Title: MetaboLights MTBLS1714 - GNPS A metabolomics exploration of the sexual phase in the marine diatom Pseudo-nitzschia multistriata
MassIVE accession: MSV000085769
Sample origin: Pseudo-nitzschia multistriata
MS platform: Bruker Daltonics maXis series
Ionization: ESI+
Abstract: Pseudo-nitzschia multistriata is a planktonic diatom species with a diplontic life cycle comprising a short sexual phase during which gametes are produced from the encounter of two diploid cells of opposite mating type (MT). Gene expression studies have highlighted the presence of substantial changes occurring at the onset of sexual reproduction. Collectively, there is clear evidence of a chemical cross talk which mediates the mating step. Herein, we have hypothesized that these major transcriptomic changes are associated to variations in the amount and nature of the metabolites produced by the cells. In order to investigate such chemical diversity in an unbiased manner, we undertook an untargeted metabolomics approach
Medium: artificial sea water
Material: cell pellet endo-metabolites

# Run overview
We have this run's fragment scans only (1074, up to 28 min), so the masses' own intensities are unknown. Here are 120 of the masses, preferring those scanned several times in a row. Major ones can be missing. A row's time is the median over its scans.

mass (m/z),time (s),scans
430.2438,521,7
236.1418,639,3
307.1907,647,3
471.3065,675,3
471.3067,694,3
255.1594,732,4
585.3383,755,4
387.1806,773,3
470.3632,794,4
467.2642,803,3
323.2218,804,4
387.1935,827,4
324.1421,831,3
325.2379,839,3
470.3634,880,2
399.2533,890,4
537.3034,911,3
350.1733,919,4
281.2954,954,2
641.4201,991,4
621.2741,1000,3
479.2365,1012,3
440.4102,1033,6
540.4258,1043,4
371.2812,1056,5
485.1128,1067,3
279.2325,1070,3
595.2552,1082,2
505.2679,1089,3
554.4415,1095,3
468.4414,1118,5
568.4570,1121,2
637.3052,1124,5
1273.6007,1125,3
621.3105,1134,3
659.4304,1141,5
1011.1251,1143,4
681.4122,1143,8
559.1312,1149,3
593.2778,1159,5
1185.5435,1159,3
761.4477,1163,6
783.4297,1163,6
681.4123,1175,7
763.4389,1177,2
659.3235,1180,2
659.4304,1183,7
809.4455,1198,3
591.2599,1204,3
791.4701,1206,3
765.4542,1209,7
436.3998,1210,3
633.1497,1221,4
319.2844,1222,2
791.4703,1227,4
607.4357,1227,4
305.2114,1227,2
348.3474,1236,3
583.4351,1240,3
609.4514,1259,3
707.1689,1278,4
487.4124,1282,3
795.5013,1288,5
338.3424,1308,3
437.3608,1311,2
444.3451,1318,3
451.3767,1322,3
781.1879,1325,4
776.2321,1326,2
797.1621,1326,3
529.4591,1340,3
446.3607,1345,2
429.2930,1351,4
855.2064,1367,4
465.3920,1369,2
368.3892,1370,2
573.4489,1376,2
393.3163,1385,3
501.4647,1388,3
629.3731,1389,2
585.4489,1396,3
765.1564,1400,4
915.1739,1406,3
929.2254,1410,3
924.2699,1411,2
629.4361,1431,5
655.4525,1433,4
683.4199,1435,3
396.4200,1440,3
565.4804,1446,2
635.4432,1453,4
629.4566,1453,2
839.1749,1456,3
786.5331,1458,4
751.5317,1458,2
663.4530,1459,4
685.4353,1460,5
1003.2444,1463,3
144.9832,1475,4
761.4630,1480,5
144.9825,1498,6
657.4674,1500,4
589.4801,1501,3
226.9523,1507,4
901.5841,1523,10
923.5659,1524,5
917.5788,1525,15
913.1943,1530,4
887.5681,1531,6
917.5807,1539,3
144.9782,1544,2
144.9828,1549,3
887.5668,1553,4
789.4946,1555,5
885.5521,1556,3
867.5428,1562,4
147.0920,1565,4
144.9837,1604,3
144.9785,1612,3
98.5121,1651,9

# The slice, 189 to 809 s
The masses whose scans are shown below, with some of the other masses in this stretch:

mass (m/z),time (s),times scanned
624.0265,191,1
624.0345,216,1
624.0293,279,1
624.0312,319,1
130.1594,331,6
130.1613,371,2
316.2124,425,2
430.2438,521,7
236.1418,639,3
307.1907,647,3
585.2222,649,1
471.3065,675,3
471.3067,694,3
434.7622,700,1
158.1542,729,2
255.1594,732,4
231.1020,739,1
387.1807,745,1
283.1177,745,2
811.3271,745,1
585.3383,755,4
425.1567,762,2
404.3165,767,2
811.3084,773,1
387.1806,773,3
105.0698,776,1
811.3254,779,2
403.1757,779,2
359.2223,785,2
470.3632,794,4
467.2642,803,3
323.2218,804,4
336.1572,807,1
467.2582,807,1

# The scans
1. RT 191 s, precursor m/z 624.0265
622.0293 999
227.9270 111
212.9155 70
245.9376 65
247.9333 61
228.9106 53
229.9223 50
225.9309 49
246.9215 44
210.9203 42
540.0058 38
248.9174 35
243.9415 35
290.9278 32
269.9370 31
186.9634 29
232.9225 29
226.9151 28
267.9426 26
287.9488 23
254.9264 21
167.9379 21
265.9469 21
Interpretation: Reads as inorganic or metal-containing ion.

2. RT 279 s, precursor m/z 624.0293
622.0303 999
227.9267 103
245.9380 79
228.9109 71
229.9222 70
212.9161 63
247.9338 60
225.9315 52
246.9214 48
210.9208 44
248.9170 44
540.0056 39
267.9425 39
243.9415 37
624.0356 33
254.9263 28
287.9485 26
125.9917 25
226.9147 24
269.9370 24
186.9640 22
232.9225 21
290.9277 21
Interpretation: Reads as inorganic or metal-containing ion.

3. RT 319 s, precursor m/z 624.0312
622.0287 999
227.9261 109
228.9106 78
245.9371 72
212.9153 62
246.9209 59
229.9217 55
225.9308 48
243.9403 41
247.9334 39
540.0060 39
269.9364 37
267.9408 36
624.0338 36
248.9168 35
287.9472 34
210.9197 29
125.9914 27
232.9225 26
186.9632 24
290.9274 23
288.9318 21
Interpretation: Reads as inorganic or metal-containing ion.

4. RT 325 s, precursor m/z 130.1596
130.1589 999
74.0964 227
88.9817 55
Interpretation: Composition C8H20N+; not identified further.
Fragment ions:
  74.0964 C4H12N+ loss of C4H8
  130.1589 precursor

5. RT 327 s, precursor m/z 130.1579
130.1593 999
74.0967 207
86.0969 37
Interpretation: Composition C8H20N+; not identified further. Likely class: Organonitrogen compounds.
Fragment ions:
  74.0967 C4H12N+ loss of C4H8
  86.0969 C5H12N+ loss of C3H8
  130.1593 precursor

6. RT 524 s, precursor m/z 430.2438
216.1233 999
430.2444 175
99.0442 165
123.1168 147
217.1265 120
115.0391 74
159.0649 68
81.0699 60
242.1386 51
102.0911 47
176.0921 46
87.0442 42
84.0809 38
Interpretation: Likely COC(=O)CCC(=O)OCCN1C(C)(C)CC(OC(=O)CCC(=O)OC)CC1(C)C (C21H35NO8, [M+H]+). Likely class: Carboxylic acids and derivatives.
Chance of each structure for C21H35NO8 [M+H]+:
  COC(=O)CCC(=O)OCCN1C(C)(C)CC(OC(=O)CCC(=O)OC)CC1(C)C, p=0.78
  something else, p=0.22
Fragment ions:
  81.0699 C6H9+
  87.0442 C4H7O2+
  99.0442 C5H7O2+
  102.0911 C5H12NO+
  115.0391 C5H7O3+
  123.1168 C9H15+
  159.0649 C7H11O4+
  176.0921 C7H14NO4+
  216.1233 C10H18NO4+
  242.1386 C12H20NO4+
  430.2444 precursor

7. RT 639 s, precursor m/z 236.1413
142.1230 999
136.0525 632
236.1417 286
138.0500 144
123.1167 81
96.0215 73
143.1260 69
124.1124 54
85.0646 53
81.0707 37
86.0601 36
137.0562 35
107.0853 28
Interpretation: Tentative formulas, best first: C10H23NO3P+, score 0.10. Fragments with one fitting formula: 142.1230 C8H16NO+, 124.1124 C8H14N+.

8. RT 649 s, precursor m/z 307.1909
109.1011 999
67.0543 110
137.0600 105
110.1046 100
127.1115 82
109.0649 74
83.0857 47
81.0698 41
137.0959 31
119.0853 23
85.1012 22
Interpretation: Likely formula C18H26O4 ([M+H]+, ion C18H27O4+).
Fragment ions:
  67.0543 C5H7+
  81.0698 C6H9+
  83.0857 C6H11+
  109.0649 C7H9O+
  109.1011 C8H13+
  127.1115 C8H15O+
  137.0600 C8H9O2+

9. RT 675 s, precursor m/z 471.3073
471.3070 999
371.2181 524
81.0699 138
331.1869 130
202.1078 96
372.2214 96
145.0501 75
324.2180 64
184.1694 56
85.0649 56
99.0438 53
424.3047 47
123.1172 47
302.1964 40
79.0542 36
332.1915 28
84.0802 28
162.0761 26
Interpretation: Tentative composition C24H43N2O7+. This scan alone may not settle the call.
Fragment ions:
  79.0542 C6H7+
  81.0699 C6H9+
  84.0802 C5H10N+
  85.0649 C5H9O+
  99.0438 C5H7O2+
  123.1172 C9H15+
  145.0501 C6H9O4+
  162.0761 C6H12NO4+
  184.1694 C11H22NO+
  202.1078 C9H16NO4+
  302.1964 C15H28NO5+
  324.2180 C18H30NO4+
  331.1869 C15H27N2O6+
  371.2181 C18H31N2O6+
  471.3070 precursor

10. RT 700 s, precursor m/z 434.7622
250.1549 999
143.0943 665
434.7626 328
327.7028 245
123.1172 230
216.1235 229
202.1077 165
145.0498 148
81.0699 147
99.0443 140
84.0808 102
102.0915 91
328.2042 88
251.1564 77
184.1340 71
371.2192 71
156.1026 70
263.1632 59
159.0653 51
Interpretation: Fragments with one fitting formula: 156.1026 C8H14NO2+, 123.1172 C9H15+, 102.0915 C5H12NO+, 99.0443 C5H7O2+, 84.0808 C5H10N+, 81.0699 C6H9+.

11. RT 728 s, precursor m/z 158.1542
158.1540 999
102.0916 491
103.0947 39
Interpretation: Tentative composition C9H20NO+.
Fragment ions:
  102.0916 C5H12NO+ loss of C4H8
  158.1540 precursor

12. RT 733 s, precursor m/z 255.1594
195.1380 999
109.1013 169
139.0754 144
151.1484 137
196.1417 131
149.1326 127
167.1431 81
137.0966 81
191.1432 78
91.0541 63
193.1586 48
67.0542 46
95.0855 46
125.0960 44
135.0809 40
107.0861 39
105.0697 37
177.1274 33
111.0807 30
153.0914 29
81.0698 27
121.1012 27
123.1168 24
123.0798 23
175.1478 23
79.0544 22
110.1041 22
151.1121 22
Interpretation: Likely formula C14H22O4 ([M+H]+, ion C14H23O4+).
Fragment ions:
  67.0542 C5H7+
  91.0541 C7H7+
  95.0855 C7H11+
  109.1013 C8H13+
  125.0960 C8H13O+
  137.0966 C9H13O+
  139.0754 C8H11O2+
  149.1326 C11H17+
  151.1484 C11H19+
  167.1431 C11H19O+ loss of C3H4O3
  191.1432 C13H19O+ loss of CH2O2 + H2O
  193.1586 C13H21O+ loss of CH2O3
  195.1380 C12H19O2+ loss of C2H4O2

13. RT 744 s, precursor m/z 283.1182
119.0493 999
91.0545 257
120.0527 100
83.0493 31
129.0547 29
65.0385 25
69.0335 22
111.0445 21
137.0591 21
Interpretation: Tentative formulas, best first: C14H19O6+, score 0.87. Top candidate: [M+H]+ of C14H18O6. Assuming C14H19O6+: fragment formulas: 119.0493 C8H7O+, 91.0545 C7H7+.

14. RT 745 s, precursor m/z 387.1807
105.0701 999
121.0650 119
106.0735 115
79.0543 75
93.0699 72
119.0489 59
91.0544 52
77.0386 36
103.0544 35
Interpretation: [M+H]+ of C22H26O6; best candidate, uncertain: Cc1ccc(C2OC3COC(c4ccc(C)cc4)OC3C(C(O)CO)O2)cc1.
Chance of each structure for C22H26O6 [M+H]+:
  Cc1ccc(C2OC3COC(c4ccc(C)cc4)OC3C(C(O)CO)O2)cc1, p=0.51
  Cc1ccc(C2OCC(C3OC(c4ccc(C)cc4)OC3C(O)CO)O2)cc1, p=0.05
  Cc1ccc(C2OCC(C(O)C(O)C3COC(c4ccc(C)cc4)O3)O2)cc1, p=0.04
  something else, p=0.40
Fragment ions:
  79.0543 C6H7+
  91.0544 C7H7+
  93.0699 C7H9+
  105.0701 C8H9+
  119.0489 C8H7O+
  121.0650 C8H9O+

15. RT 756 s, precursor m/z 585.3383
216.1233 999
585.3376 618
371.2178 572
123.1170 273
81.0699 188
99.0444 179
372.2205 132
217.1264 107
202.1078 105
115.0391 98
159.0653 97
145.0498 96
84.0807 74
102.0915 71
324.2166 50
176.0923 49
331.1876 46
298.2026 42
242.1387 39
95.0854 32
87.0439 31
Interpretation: Tentative composition C29H49N2O10+.
Fragment ions:
  81.0699 C6H9+
  84.0807 C5H10N+
  99.0444 C5H7O2+
  102.0915 C5H12NO+
  115.0391 C5H7O3+
  123.1170 C9H15+
  145.0498 C6H9O4+
  159.0653 C7H11O4+
  176.0923 C7H14NO4+
  202.1078 C9H16NO4+
  216.1233 C10H18NO4+
  298.2026 C16H28NO4+
  324.2166 C18H30NO4+
  331.1876 C15H27N2O6+
  371.2178 C18H31N2O6+
  585.3376 precursor

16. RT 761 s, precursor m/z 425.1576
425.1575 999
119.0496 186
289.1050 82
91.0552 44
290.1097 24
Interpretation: Likely formula C22H26O7 ([M+Na]+, ion C22H26NaO7+).
Fragment ions:
  91.0552 C7H7+
  119.0496 C8H7O+
  289.1050 C14H18NaO5+
  425.1575 precursor

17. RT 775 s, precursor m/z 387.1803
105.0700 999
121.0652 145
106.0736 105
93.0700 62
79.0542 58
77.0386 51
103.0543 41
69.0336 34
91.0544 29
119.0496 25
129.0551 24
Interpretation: [M+H]+ of C22H26O6; best candidate, uncertain: Cc1ccc(C2OC3COC(c4ccc(C)cc4)OC3C(C(O)CO)O2)cc1.
Chance of each structure for C22H26O6 [M+H]+:
  Cc1ccc(C2OC3COC(c4ccc(C)cc4)OC3C(C(O)CO)O2)cc1, p=0.51
  Cc1ccc(C2OCC(C3OC(c4ccc(C)cc4)OC3C(O)CO)O2)cc1, p=0.05
  Cc1ccc(C2OCC(C(O)C(O)C3COC(c4ccc(C)cc4)O3)O2)cc1, p=0.04
  something else, p=0.40
Fragment ions:
  77.0386 C6H5+
  79.0542 C6H7+
  93.0700 C7H9+
  103.0543 C8H7+
  105.0700 C8H9+
  121.0652 C8H9O+

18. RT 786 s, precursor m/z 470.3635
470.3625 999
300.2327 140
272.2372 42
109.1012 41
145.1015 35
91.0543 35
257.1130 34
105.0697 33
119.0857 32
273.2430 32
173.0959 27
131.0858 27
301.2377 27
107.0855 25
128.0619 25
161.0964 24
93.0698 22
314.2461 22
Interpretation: Composition C30H48NO3+; not identified further. This scan alone may not settle the call.
Fragment ions:
  91.0543 C7H7+
  93.0698 C7H9+
  105.0697 C8H9+
  107.0855 C8H11+
  109.1012 C8H13+
  119.0857 C9H11+
  128.0619 C10H8+•
  131.0858 C10H11+
  145.1015 C11H13+
  161.0964 C11H13O+
  173.0959 C12H13O+
  272.2372 C19H30N+
  273.2430 C16H33O3+
  300.2327 C20H30NO+
  470.3625 precursor

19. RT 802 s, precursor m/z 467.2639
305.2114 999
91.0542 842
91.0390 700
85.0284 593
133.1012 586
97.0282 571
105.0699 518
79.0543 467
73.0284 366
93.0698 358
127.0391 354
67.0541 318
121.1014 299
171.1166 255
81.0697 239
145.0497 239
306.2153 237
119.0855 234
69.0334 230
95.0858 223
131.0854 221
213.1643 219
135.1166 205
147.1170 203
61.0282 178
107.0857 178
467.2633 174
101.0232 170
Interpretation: Likely the lipid MGMG 16:4 (C25H40O9, [M+H-H2O]+).
Fragment ions:
  61.0282 C2H5O2+
  67.0541 C5H7+
  69.0334 C4H5O+
  73.0284 C3H5O2+
  79.0543 C6H7+
  81.0697 C6H9+
  85.0284 C4H5O2+
  91.0390 C3H7O3+
  91.0542 C7H7+
  93.0698 C7H9+
  95.0858 C7H11+
  97.0282 C5H5O2+
  101.0232 C4H5O3+
  105.0699 C8H9+
  107.0857 C8H11+
  119.0855 C9H11+
  121.1014 C9H13+
  127.0391 C6H7O3+
  131.0854 C10H11+
  133.1012 C10H13+
  135.1166 C10H15+
  145.0497 C6H9O4+
  147.1170 C11H15+
  171.1166 C13H15+
  213.1643 C16H21+
  305.2114 C19H29O3+
  467.2633 precursor

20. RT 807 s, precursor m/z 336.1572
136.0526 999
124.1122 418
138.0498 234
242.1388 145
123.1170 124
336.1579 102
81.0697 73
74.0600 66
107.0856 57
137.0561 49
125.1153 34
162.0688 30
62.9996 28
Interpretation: Tentative composition C15H27ClNO5+.
Chance of each structure for C15H26ClNO5 [M+H]+:
  CC1(C)CC(OC(=O)CCC(=O)O)CC(C)(C)N1OCCCl (in silico), p=0.15
  something else, p=0.85
Fragment ions:
  74.0600 C3H8NO+
  81.0697 C6H9+
  107.0856 C8H11+
  123.1170 C9H15+
  124.1122 C8H14N+
  136.0526 C5H11ClNO+
  242.1388 C12H20NO4+ loss of C3H7ClO
  336.1579 precursor

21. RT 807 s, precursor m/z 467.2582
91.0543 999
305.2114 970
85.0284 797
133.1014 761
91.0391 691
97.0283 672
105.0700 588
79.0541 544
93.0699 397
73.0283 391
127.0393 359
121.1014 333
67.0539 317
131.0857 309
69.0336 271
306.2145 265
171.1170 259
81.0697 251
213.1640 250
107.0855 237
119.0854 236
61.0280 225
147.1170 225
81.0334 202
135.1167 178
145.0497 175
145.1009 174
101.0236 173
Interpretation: Tentative formulas, best first: C32H35O3+, score 0.73; C24H39N2O5S+, score 0.12. Top candidate: [M+H]+ of C32H34O3. Assuming C32H35O3+: assigned product ions: 213.1640 C16H21+, 171.1170 C13H15+, 147.1170 C11H15+, 145.1009 C11H13+, 135.1167 C10H15+, 133.1014 C10H13+, 131.0857 C10H11+, 127.0393 C6H7O3+, 121.1014 C9H13+, 119.0854 C9H11+, 107.0855 C8H11+, 105.0700 C8H9+, 101.0236 C4H5O3+, 97.0283 C5H5O2+, 93.0699 C7H9+, 91.0543 C7H7+, 91.0391 C3H7O3+, 85.0284 C4H5O2+, 81.0697 C6H9+, 81.0334 C5H5O+, 79.0541 C6H7+, 73.0283 C3H5O2+, 69.0336 C4H5O+, 67.0539 C5H7+, 61.0280 C2H5O2+.

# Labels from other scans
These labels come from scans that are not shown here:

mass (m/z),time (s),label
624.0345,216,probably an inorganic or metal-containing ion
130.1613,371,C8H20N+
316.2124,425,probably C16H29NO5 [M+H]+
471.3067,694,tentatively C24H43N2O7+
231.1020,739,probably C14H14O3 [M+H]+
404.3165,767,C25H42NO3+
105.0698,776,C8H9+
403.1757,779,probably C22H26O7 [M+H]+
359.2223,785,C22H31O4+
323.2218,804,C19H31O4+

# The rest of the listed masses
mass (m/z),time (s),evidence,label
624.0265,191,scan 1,probably an inorganic or metal-containing ion
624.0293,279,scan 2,probably an inorganic or metal-containing ion
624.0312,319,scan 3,probably an inorganic or metal-containing ion
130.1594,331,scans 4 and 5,C8H20N+
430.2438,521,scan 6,"likely COC(=O)CCC(=O)OCCN1C(C)(C)CC(OC(=O)CCC(=O)OC)CC1(C)C, C21H35NO8 [M+H]+, usually a lab contaminant"
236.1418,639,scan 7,unknown
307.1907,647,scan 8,probably C18H26O4 [M+H]+
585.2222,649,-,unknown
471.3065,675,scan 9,tentatively C24H43N2O7+
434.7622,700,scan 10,unknown
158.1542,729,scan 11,tentatively C9H20NO+
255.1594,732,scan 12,probably C14H22O4 [M+H]+
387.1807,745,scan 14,"tentatively Cc1ccc(C2OC3COC(c4ccc(C)cc4)OC3C(C(O)CO)O2)cc1, C22H26O6 [M+H]+"
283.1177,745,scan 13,unknown
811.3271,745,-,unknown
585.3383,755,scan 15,tentatively C29H49N2O10+
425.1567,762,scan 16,probably C22H26O7 [M+Na]+
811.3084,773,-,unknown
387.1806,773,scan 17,"tentatively Cc1ccc(C2OC3COC(c4ccc(C)cc4)OC3C(C(O)CO)O2)cc1, C22H26O6 [M+H]+"
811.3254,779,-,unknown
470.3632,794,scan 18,probably C30H48NO3+
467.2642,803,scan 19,"likely MGMG 16:4, C25H40O9 [M+H-H2O]+"
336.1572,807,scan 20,tentatively C15H27ClNO5+
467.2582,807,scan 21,unknown